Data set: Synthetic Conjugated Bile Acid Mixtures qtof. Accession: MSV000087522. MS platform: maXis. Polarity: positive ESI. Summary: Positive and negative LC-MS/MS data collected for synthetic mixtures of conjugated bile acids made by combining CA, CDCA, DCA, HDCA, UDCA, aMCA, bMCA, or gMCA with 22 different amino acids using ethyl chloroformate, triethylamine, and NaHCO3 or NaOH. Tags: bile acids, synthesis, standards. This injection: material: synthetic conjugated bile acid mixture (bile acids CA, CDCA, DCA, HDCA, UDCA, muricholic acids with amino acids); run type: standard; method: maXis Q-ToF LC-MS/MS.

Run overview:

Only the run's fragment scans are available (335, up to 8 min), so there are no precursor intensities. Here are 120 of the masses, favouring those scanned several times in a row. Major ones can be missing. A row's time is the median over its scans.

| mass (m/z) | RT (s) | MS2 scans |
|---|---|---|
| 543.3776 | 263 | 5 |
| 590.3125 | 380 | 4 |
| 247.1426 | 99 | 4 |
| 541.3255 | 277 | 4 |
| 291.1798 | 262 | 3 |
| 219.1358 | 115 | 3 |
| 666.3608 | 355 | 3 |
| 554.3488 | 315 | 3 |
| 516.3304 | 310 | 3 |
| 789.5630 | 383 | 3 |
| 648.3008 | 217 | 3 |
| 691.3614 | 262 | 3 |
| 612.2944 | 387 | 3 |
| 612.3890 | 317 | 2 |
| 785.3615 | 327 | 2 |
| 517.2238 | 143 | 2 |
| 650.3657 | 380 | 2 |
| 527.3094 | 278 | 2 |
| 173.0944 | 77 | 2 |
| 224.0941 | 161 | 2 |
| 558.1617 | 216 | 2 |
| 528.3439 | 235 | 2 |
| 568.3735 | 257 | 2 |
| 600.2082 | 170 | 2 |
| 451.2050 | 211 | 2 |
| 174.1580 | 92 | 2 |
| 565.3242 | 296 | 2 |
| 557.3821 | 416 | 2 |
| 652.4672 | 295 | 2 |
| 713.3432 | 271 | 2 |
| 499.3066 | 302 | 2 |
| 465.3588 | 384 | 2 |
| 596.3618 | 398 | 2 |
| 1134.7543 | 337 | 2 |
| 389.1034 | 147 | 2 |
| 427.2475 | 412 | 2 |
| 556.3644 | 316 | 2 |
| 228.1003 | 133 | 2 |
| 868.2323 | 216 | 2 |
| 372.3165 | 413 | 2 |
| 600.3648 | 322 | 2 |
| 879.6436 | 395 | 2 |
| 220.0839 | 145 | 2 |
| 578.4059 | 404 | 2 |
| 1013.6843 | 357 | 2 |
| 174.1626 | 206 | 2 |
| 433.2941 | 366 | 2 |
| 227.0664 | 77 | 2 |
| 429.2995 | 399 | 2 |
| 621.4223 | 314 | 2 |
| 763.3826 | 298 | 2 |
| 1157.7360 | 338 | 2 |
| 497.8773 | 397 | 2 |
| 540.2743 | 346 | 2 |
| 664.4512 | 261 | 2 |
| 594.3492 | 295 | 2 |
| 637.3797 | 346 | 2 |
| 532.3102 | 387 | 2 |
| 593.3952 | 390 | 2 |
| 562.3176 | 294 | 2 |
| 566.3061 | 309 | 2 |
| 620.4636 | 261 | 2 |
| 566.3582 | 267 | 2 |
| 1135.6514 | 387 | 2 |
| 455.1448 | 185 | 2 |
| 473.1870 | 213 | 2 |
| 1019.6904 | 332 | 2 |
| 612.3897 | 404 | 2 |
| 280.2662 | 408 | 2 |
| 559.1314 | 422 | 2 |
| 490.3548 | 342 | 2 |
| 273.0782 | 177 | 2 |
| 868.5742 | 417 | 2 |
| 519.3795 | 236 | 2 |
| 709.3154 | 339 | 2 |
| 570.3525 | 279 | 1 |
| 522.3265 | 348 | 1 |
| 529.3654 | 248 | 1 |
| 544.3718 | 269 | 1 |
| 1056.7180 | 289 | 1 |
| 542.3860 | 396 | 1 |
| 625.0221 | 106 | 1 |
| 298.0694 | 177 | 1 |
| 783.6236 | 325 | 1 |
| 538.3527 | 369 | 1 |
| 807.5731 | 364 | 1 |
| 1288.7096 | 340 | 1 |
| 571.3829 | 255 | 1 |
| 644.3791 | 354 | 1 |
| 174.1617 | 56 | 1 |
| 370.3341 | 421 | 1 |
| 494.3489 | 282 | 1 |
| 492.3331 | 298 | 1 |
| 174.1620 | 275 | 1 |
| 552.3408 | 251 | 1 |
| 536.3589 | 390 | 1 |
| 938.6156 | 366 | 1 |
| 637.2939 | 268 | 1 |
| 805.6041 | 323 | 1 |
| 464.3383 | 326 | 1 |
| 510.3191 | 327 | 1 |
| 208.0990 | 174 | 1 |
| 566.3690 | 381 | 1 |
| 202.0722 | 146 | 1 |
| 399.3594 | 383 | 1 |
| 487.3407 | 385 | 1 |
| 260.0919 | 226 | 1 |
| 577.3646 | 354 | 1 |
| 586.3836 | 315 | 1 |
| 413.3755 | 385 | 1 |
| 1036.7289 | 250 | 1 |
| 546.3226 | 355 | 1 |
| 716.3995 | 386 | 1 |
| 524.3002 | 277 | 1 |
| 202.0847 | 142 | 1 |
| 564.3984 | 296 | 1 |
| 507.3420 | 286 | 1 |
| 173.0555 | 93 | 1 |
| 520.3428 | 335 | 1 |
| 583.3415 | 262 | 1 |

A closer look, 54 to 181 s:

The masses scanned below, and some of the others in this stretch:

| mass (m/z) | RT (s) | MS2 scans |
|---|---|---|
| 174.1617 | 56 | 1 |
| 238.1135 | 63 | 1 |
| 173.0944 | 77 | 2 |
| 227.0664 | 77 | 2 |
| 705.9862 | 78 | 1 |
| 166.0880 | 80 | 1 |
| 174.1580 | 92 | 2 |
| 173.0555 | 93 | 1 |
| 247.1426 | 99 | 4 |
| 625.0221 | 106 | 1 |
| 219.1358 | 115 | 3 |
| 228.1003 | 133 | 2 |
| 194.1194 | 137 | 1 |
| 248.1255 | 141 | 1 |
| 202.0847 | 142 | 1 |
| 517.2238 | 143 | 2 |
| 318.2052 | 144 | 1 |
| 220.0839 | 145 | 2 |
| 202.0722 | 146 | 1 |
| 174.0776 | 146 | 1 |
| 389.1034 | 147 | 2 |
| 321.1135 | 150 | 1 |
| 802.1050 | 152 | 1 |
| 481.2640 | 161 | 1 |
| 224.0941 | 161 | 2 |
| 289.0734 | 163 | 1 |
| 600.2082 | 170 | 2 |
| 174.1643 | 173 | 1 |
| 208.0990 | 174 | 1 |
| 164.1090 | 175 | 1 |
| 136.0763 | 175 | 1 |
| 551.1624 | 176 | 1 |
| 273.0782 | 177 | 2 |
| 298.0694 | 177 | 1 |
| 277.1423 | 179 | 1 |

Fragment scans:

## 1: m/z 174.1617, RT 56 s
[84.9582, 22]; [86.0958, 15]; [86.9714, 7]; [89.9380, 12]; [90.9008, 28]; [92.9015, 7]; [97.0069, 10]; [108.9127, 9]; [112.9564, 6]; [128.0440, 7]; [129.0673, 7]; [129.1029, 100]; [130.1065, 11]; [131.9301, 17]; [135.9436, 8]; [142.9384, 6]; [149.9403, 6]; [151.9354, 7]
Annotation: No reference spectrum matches. No formula scored well. Precursor loses C2H7N to 129.1029.

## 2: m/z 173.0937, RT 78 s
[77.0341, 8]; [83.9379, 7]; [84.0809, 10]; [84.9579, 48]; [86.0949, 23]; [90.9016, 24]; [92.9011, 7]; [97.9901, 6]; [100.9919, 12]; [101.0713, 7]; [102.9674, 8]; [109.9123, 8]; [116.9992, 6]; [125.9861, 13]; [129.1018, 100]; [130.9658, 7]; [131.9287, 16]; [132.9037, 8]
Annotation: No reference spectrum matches. No formula scored well. Small ions: 101.0713 C4H9N2O+, 84.0809 C5H10N+.

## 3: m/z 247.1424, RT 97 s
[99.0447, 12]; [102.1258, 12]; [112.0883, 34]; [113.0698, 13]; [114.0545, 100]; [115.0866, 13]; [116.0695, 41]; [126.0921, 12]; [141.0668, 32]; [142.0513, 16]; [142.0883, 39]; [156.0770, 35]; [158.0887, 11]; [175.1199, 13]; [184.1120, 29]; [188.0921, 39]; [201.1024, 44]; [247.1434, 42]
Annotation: Best ion formula, uncertain: C9H19N4O4+. Likely class: Carboxylic acids and derivatives.
Peak formulas, by exact mass:
  99.0447 = C5H7O2+
  112.0883 = C5H10N3+
  113.0698 = C5H9N2O+
  114.0545 = C5H8NO2+
  115.0866 = C5H11N2O+
  126.0921 = C7H12NO+
  141.0668 = C6H9N2O2+
  142.0513 = C6H8NO3+
  142.0883 = C7H12NO2+
  156.0770 = C6H10N3O2+ (loss of C3H9NO2)
  175.1199 = C6H15N4O2+ (loss of C3H4O2)
  188.0921 = C8H14NO4+ (loss of CH5N3)
  247.1434 = C9H19N4O4+ (precursor)

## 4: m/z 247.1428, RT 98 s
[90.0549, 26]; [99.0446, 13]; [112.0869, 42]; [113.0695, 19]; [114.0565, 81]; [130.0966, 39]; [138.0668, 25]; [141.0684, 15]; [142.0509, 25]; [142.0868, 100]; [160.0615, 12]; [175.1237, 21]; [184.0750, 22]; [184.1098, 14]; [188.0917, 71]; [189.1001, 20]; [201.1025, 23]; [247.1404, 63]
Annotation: C9H19N4O4+; most likely C9H18N4O4 as [M+H]+. No structure assigned.
Candidates for C9H18N4O4 [M+H]+, with the chance of each:
  CCOC(=O)NC(CCCN=C(N)N)C(=O)O (0.11)
  CC(O)C(=O)NC(CCCNC(=N)N)C(=O)O (in silico) (0.04)
  3-hydroxypropionyl arginine, N=C(NCCCC(N)C(=O)O)NC(=O)CCO (0.04)
  not listed (0.81)
Peak formulas, by exact mass:
  90.0549 = C3H8NO2+
  99.0446 = C5H7O2+
  112.0869 = C5H10N3+
  113.0695 = C5H9N2O+
  114.0565 = C5H8NO2+
  130.0966 = C5H12N3O+
  138.0668 = C6H8N3O+
  142.0509 = C6H8NO3+
  142.0868 = C7H12NO2+
  160.0615 = C6H10NO4+ (loss of C3H9N3)
  184.1098 = C8H14N3O2+ (loss of CH5NO2)
  188.0917 = C8H14NO4+ (loss of CH5N3)
  189.1001 = C6H13N4O3+ (loss of C3H6O)
  247.1404 = C9H19N4O4+ (precursor)

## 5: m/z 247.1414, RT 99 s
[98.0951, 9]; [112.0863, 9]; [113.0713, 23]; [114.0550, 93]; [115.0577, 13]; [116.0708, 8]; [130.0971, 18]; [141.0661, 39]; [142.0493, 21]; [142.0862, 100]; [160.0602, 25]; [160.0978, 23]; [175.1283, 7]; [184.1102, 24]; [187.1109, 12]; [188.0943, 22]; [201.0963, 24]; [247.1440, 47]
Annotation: C9H19N4O4+; most likely C9H18N4O4 as [M+H]+. No structure assigned. Likely class: Carboxylic acids and derivatives.
Candidates for C9H18N4O4 [M+H]+, with the chance of each:
  CCOC(=O)NC(CCCN=C(N)N)C(=O)O (0.11)
  CC(O)C(=O)NC(CCCNC(=N)N)C(=O)O (in silico) (0.04)
  3-hydroxypropionyl arginine, N=C(NCCCC(N)C(=O)O)NC(=O)CCO (0.04)
  not listed (0.81)
Peak formulas, by exact mass:
  98.0951 = C6H12N+
  112.0863 = C5H10N3+
  113.0713 = C5H9N2O+
  114.0550 = C5H8NO2+
  116.0708 = C5H10NO2+
  130.0971 = C5H12N3O+
  141.0661 = C6H9N2O2+
  142.0493 = C6H8NO3+
  142.0862 = C7H12NO2+
  160.0602 = C6H10NO4+ (loss of C3H9N3)
  160.0978 = C7H14NO3+ (loss of C2H5N3O)
  184.1102 = C8H14N3O2+ (loss of CH5NO2)
  188.0943 = C8H14NO4+ (loss of CH5N3)
  247.1440 = C9H19N4O4+ (precursor)

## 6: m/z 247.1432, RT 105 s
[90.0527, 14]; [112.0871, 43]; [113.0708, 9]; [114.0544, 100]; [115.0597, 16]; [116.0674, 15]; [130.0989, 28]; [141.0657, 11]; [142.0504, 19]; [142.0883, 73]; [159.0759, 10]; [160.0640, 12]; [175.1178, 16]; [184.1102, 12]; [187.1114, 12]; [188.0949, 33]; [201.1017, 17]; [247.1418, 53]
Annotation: C9H19N4O4+; most likely C9H18N4O4 as [M+H]+. No structure assigned.
Candidates for C9H18N4O4 [M+H]+, with the chance of each:
  CCOC(=O)NC(CCCN=C(N)N)C(=O)O (0.11)
  CC(O)C(=O)NC(CCCNC(=N)N)C(=O)O (in silico) (0.04)
  3-hydroxypropionyl arginine, N=C(NCCCC(N)C(=O)O)NC(=O)CCO (0.04)
  not listed (0.81)
Peak formulas, by exact mass:
  112.0871 = C5H10N3+
  113.0708 = C5H9N2O+
  114.0544 = C5H8NO2+
  130.0989 = C5H12N3O+
  141.0657 = C6H9N2O2+
  142.0504 = C6H8NO3+
  142.0883 = C7H12NO2+
  159.0759 = C6H11N2O3+ (loss of C3H8N2O)
  175.1178 = C6H15N4O2+ (loss of C3H4O2)
  184.1102 = C8H14N3O2+ (loss of CH5NO2)
  247.1418 = C9H19N4O4+ (precursor)

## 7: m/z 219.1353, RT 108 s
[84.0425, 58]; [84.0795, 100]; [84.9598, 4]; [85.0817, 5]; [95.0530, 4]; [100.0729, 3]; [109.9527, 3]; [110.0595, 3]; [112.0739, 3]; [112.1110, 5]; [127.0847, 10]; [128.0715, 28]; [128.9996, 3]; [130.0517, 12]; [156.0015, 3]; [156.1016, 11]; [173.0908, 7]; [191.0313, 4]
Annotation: C9H19N2O4+; most likely C9H18N2O4 as [M+H]+. No structure assigned. Likely class: Carboxylic acids and derivatives.
Candidates for C9H18N2O4 [M+H]+, with the chance of each:
  3-hydroxypropionyl lysine, NCCCCC(NC(=O)CCO)C(=O)O (0.11)
  2-(5-aminopentanoylamino)-3-hydroxybutanoic acid, CC(O)C(NC(=O)CCCCN)C(=O)O (0.03)
  not listed (0.86)
Peak formulas, by exact mass:
  84.0795 = C5H10N+
  112.1110 = C7H14N+
  128.0715 = C6H10NO2+ (loss of C3H9NO2)
  130.0517 = C5H8NO3+ (loss of C4H11NO)
  156.1016 = C8H14NO2+ (loss of CH5NO2)
  173.0908 = C7H13N2O3+ (loss of C2H6O)

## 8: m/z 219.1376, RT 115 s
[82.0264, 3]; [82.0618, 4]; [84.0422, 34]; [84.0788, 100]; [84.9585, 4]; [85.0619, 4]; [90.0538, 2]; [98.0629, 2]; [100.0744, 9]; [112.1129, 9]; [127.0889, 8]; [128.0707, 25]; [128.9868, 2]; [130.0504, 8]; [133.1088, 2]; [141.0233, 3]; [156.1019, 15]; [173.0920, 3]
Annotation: C9H19N2O4+; most likely C9H18N2O4 as [M+H]+. No structure assigned.

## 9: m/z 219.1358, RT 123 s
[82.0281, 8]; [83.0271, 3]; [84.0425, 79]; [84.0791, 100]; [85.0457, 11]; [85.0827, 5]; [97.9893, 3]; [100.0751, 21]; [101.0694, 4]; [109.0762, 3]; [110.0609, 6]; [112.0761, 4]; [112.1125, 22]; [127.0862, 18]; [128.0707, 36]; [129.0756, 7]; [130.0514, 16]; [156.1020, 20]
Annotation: C9H19N2O4+; most likely C9H18N2O4 as [M+H]+. No structure assigned.

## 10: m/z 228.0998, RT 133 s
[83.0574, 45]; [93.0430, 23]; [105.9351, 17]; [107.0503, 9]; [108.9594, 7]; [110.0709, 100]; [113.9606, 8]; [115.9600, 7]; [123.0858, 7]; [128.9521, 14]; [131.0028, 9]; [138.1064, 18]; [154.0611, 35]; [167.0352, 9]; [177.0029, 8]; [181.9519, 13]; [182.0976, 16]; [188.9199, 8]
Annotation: C9H14N3O4+; most likely C9H13N3O4 as [M+H]+. No structure assigned.
Candidates for C9H13N3O4 [M+H]+, with the chance of each:
  2-(ethoxycarbonylamino)-3-(1H-imidazol-5-yl)propanoic acid, CCOC(=O)NC(Cc1cnc[nH]1)C(=O)O (0.37)
  COCC(=O)NC(Cc1cnc[nH]1)C(=O)O (0.10)
  not listed (0.53)
Peak formulas, by exact mass:
  107.0503 = C7H7O+
  110.0709 = C5H8N3+
  154.0611 = C6H8N3O2+ (loss of C3H6O2)
  167.0352 = C8H7O4+ (loss of CH7N3)

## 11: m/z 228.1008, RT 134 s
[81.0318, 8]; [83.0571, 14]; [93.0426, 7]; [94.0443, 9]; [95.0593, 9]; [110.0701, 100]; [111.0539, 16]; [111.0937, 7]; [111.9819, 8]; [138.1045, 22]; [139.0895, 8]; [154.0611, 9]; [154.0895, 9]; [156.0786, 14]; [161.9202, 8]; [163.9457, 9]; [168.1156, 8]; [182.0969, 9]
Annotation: C9H14N3O4+; most likely C9H13N3O4 as [M+H]+. No structure assigned. Likely class: Carboxylic acids and derivatives. A better scan would help confirm this.
Candidates for C9H13N3O4 [M+H]+, with the chance of each:
  2-(ethoxycarbonylamino)-3-(1H-imidazol-5-yl)propanoic acid, CCOC(=O)NC(Cc1cnc[nH]1)C(=O)O (0.27)
  COCC(=O)NC(Cc1cnc[nH]1)C(=O)O (0.07)
  not listed (0.66)
Peak formulas, by exact mass:
  95.0593 = C5H7N2+
  110.0701 = C5H8N3+
  111.0539 = C5H7N2O+
  111.0937 = C6H11N2+
  138.1045 = C7H12N3+ (loss of C2H2O4)
  154.0611 = C6H8N3O2+ (loss of C3H6O2)

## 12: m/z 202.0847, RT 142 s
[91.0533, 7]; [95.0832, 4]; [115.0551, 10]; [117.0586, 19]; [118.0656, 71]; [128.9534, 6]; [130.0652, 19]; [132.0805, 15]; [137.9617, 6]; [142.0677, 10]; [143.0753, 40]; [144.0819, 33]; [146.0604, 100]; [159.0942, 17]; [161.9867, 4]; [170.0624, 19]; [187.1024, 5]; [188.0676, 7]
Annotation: Best ion formula, uncertain: C12H12NO2+. The call may need more than this one scan.
Candidates for C12H11NO2 [M+H]+, with the chance of each:
  3-(1H-indol-3-yl)-2-methylprop-2-enoic acid, CC(=Cc1c[nH]c2ccccc12)C(=O)O (0.10)
  not listed (0.90)
Peak formulas, by exact mass:
  91.0533 = C7H7+
  115.0551 = C9H7+ (loss of C3H5NO2)
  118.0656 = C8H8N+ (loss of C4H4O2)
  130.0652 = C9H8N+ (loss of C3H4O2)
  132.0805 = C9H10N+ (loss of C3H2O2)
  144.0819 = C10H10N+ (loss of C2H2O2)
  146.0604 = C9H8NO+ (loss of C3H4O)
  170.0624 = C11H8NO+ (loss of CH4O)

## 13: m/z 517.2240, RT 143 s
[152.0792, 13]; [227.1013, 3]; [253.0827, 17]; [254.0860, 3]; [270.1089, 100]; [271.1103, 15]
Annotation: Best ion formula, uncertain: C18H34N6NaO10+. Likely class: Carboxylic acids and derivatives.

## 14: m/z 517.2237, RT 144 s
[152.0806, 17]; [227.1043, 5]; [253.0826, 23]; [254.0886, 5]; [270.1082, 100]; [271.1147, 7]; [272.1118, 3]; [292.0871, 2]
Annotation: Best ion formula, uncertain: C18H34N6NaO10+.

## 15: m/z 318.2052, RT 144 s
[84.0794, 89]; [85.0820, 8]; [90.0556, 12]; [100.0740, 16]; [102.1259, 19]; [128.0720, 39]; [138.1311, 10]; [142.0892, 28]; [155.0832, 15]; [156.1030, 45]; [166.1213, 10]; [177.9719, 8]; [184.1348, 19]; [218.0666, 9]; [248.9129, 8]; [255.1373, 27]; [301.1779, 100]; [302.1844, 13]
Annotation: Best ion formula, uncertain: C14H28N3O5+.
Peak formulas, by exact mass:
  84.0794 = C5H10N+
  90.0556 = C3H8NO2+
  128.0720 = C6H10NO2+
  155.0832 = C7H11N2O2+
  156.1030 = C8H14NO2+
  184.1348 = C10H18NO2+
  255.1373 = C12H19N2O4+
  301.1779 = C14H25N2O5+ (loss of NH3)

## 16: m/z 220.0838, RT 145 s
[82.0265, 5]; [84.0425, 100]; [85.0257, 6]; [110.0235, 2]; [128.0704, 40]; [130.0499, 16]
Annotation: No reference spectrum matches. No formula scored well.

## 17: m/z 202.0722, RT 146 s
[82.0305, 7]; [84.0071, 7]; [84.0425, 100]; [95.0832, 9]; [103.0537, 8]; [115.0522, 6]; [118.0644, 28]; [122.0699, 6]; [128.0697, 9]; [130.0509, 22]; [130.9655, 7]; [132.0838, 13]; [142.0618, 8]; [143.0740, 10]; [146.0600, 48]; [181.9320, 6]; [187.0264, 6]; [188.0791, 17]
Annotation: Best ion formula, uncertain: C8H12NO5+. Another ion of the same compound would help confirm this.

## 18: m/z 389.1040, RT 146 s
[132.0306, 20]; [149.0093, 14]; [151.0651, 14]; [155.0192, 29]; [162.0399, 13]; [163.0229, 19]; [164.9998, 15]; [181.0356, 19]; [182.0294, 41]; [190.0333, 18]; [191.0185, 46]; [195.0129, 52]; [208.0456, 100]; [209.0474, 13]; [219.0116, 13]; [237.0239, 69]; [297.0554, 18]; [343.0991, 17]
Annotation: Probably not a sample metabolite as such: calcium adduct ion, CaC11H27NO9S+.

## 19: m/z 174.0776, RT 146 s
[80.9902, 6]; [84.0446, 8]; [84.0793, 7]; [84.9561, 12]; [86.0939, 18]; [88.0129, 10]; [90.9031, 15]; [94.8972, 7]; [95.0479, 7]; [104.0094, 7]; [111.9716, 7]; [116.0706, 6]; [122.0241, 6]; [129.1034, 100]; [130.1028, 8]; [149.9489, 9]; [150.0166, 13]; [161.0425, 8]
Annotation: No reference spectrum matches. No formula scored well. Small ions: 116.0706 C5H10NO2+, 84.0793 C5H10N+.

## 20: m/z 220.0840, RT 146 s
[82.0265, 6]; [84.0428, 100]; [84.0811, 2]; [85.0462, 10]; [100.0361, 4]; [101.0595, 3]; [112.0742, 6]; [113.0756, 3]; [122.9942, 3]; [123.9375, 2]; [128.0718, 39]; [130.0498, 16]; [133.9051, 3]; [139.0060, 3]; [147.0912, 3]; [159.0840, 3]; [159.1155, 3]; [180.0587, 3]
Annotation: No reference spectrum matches. No formula scored well.

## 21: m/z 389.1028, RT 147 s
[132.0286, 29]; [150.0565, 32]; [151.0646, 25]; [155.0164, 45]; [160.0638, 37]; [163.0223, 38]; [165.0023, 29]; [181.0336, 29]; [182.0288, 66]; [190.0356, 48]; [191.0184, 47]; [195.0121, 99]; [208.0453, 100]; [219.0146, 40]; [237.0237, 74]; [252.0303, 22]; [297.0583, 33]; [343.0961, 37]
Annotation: Probably not a sample metabolite as such: calcium adduct ion, CaC11H27NO9S+.

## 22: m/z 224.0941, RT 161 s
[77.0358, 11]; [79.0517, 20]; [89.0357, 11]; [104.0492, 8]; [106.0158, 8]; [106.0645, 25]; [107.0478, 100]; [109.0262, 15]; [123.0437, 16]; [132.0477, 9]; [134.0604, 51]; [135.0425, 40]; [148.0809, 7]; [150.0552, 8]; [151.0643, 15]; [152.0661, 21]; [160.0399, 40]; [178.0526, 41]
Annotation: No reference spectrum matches. Formula candidates: C11H14NO4+ 0.35. Precursor loses C2H6O to 178.0526.

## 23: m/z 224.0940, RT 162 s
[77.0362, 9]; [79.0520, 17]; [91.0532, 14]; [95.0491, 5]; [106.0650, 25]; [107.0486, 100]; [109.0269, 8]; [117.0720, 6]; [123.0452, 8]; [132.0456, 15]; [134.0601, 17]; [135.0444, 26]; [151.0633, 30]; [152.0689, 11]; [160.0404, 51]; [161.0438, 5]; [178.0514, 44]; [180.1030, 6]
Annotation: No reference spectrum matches. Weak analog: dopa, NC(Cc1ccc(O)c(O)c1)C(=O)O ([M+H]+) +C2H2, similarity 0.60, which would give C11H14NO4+. Formula candidates: C11H14NO4+ 0.34. Precursor loses C2H6O to 178.0514.

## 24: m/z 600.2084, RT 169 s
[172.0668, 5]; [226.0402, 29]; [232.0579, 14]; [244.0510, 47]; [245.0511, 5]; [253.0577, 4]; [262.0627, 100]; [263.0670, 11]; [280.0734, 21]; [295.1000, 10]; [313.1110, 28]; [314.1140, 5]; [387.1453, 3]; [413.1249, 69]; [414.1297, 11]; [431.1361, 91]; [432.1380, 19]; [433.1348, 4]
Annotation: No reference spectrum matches. Formula candidates: C30H34NO12+ 0.14.

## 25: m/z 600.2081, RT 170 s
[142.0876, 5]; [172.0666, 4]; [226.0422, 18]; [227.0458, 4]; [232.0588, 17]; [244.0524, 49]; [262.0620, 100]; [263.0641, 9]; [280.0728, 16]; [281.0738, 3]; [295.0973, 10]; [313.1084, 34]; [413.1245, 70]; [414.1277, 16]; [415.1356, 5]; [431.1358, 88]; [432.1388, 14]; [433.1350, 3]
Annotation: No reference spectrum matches. Formula candidates: C23H39NO15P+ 0.22.

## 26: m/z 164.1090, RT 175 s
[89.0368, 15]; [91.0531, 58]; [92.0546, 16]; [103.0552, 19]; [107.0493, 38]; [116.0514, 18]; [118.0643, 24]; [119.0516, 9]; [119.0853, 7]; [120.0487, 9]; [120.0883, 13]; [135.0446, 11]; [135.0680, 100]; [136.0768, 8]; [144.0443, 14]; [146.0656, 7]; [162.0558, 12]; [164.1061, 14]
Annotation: The ion is C10H14NO+.
Candidates for C10H15NO2 [M+H-H2O]+, with the chance of each:
  Etilefrine, CCNCC(O)c1cccc(O)c1 (0.21)
  not listed (0.79)
Peak formulas, by exact mass:
  91.0531 = C7H7+ (loss of C3H7NO)
  103.0552 = C8H7+ (loss of C2H7NO)
  107.0493 = C7H7O+ (loss of C3H7N)
  116.0514 = C8H6N+
  118.0643 = C8H8N+ (loss of C2H6O)
  119.0853 = C9H11+ (loss of CH3NO)
  136.0768 = C8H10NO+ (loss of C2H4)
  164.1061 = C10H14NO+ (precursor)

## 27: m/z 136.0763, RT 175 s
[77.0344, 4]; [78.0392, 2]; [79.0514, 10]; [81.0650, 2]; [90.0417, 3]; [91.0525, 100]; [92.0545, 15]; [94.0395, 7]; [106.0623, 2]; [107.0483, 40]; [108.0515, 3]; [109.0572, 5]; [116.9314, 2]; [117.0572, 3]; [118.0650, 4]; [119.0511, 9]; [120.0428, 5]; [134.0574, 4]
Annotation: The ion is C8H10NO+. A better scan would help confirm this. Much of the strong signal is not assigned to this ion.

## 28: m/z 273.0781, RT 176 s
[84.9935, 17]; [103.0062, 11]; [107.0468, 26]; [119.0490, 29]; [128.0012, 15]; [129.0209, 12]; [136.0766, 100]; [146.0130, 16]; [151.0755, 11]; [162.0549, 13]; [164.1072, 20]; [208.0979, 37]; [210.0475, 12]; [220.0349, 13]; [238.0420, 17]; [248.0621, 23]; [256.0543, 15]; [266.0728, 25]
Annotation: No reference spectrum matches. Formula candidates: C14H14N2O2P+ 0.56. If right, neutral C14H13N2O2P, [M+H]+. Precursor loses H2O + NH3 to 238.0420.

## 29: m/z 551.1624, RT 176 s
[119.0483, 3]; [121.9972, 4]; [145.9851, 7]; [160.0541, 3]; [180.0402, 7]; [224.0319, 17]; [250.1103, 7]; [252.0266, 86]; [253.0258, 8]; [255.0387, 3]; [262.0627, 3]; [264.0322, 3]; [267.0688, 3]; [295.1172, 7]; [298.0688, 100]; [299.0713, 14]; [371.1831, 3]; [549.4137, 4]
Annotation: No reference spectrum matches. Formula candidates: C23H27N4O12+ 0.08.

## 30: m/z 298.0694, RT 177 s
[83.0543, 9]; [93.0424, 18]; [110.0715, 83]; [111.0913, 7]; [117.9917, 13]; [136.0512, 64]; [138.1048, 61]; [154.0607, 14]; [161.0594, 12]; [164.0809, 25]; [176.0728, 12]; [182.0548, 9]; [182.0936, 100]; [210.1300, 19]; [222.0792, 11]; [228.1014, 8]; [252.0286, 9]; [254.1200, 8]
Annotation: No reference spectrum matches. Formula candidates: C11H12N3O7+ 0.11.

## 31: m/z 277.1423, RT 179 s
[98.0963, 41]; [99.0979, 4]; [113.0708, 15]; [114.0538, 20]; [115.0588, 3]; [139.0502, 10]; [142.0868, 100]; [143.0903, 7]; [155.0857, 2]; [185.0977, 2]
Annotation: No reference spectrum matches. No formula scored well. Small ions: 98.0963 C6H12N+.

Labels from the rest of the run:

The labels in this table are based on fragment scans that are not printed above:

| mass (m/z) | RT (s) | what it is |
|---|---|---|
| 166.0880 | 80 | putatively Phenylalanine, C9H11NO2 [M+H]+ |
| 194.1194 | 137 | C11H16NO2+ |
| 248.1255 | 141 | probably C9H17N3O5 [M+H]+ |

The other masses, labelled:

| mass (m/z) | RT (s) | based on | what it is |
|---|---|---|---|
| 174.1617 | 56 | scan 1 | no label |
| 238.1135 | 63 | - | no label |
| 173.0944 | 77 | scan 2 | no label |
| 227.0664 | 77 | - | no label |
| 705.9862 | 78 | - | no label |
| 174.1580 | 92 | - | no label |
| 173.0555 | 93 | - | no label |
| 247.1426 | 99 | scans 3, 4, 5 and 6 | probably C9H18N4O4 [M+H]+ |
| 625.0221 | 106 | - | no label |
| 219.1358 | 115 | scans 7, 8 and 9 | probably C9H18N2O4 [M+H]+ |
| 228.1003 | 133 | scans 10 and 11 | probably C9H13N3O4 [M+H]+ |
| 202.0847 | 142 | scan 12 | tentatively C12H12NO2+ |
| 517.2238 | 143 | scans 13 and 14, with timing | probably [2M+Na]+ of the molecule that gives 248.1255 (C9H17N3O5) |
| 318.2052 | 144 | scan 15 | tentatively C14H28N3O5+ |
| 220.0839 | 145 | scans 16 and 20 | no label |
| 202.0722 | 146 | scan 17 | tentatively C8H12NO5+ |
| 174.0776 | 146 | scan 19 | no label |
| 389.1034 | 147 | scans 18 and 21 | probably a calcium adduct ion |
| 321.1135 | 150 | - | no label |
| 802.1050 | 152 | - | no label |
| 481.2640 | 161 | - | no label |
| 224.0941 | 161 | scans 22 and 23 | no label |
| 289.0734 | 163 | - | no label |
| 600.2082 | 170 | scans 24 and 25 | no label |
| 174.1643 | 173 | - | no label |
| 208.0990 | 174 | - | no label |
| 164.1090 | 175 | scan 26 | C10H14NO+ |
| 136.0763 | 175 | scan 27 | probably C8H10NO+ (the spectrum may be mixed) |
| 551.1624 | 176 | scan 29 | no label |
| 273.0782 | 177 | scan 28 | no label |
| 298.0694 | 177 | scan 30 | no label |
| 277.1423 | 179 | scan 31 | no label |

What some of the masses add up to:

- At 141 s, 2 masses probably come from one molecule, C9H17N3O5: 248.1255 [M+H]+ and 517.2238 [2M+Na]+.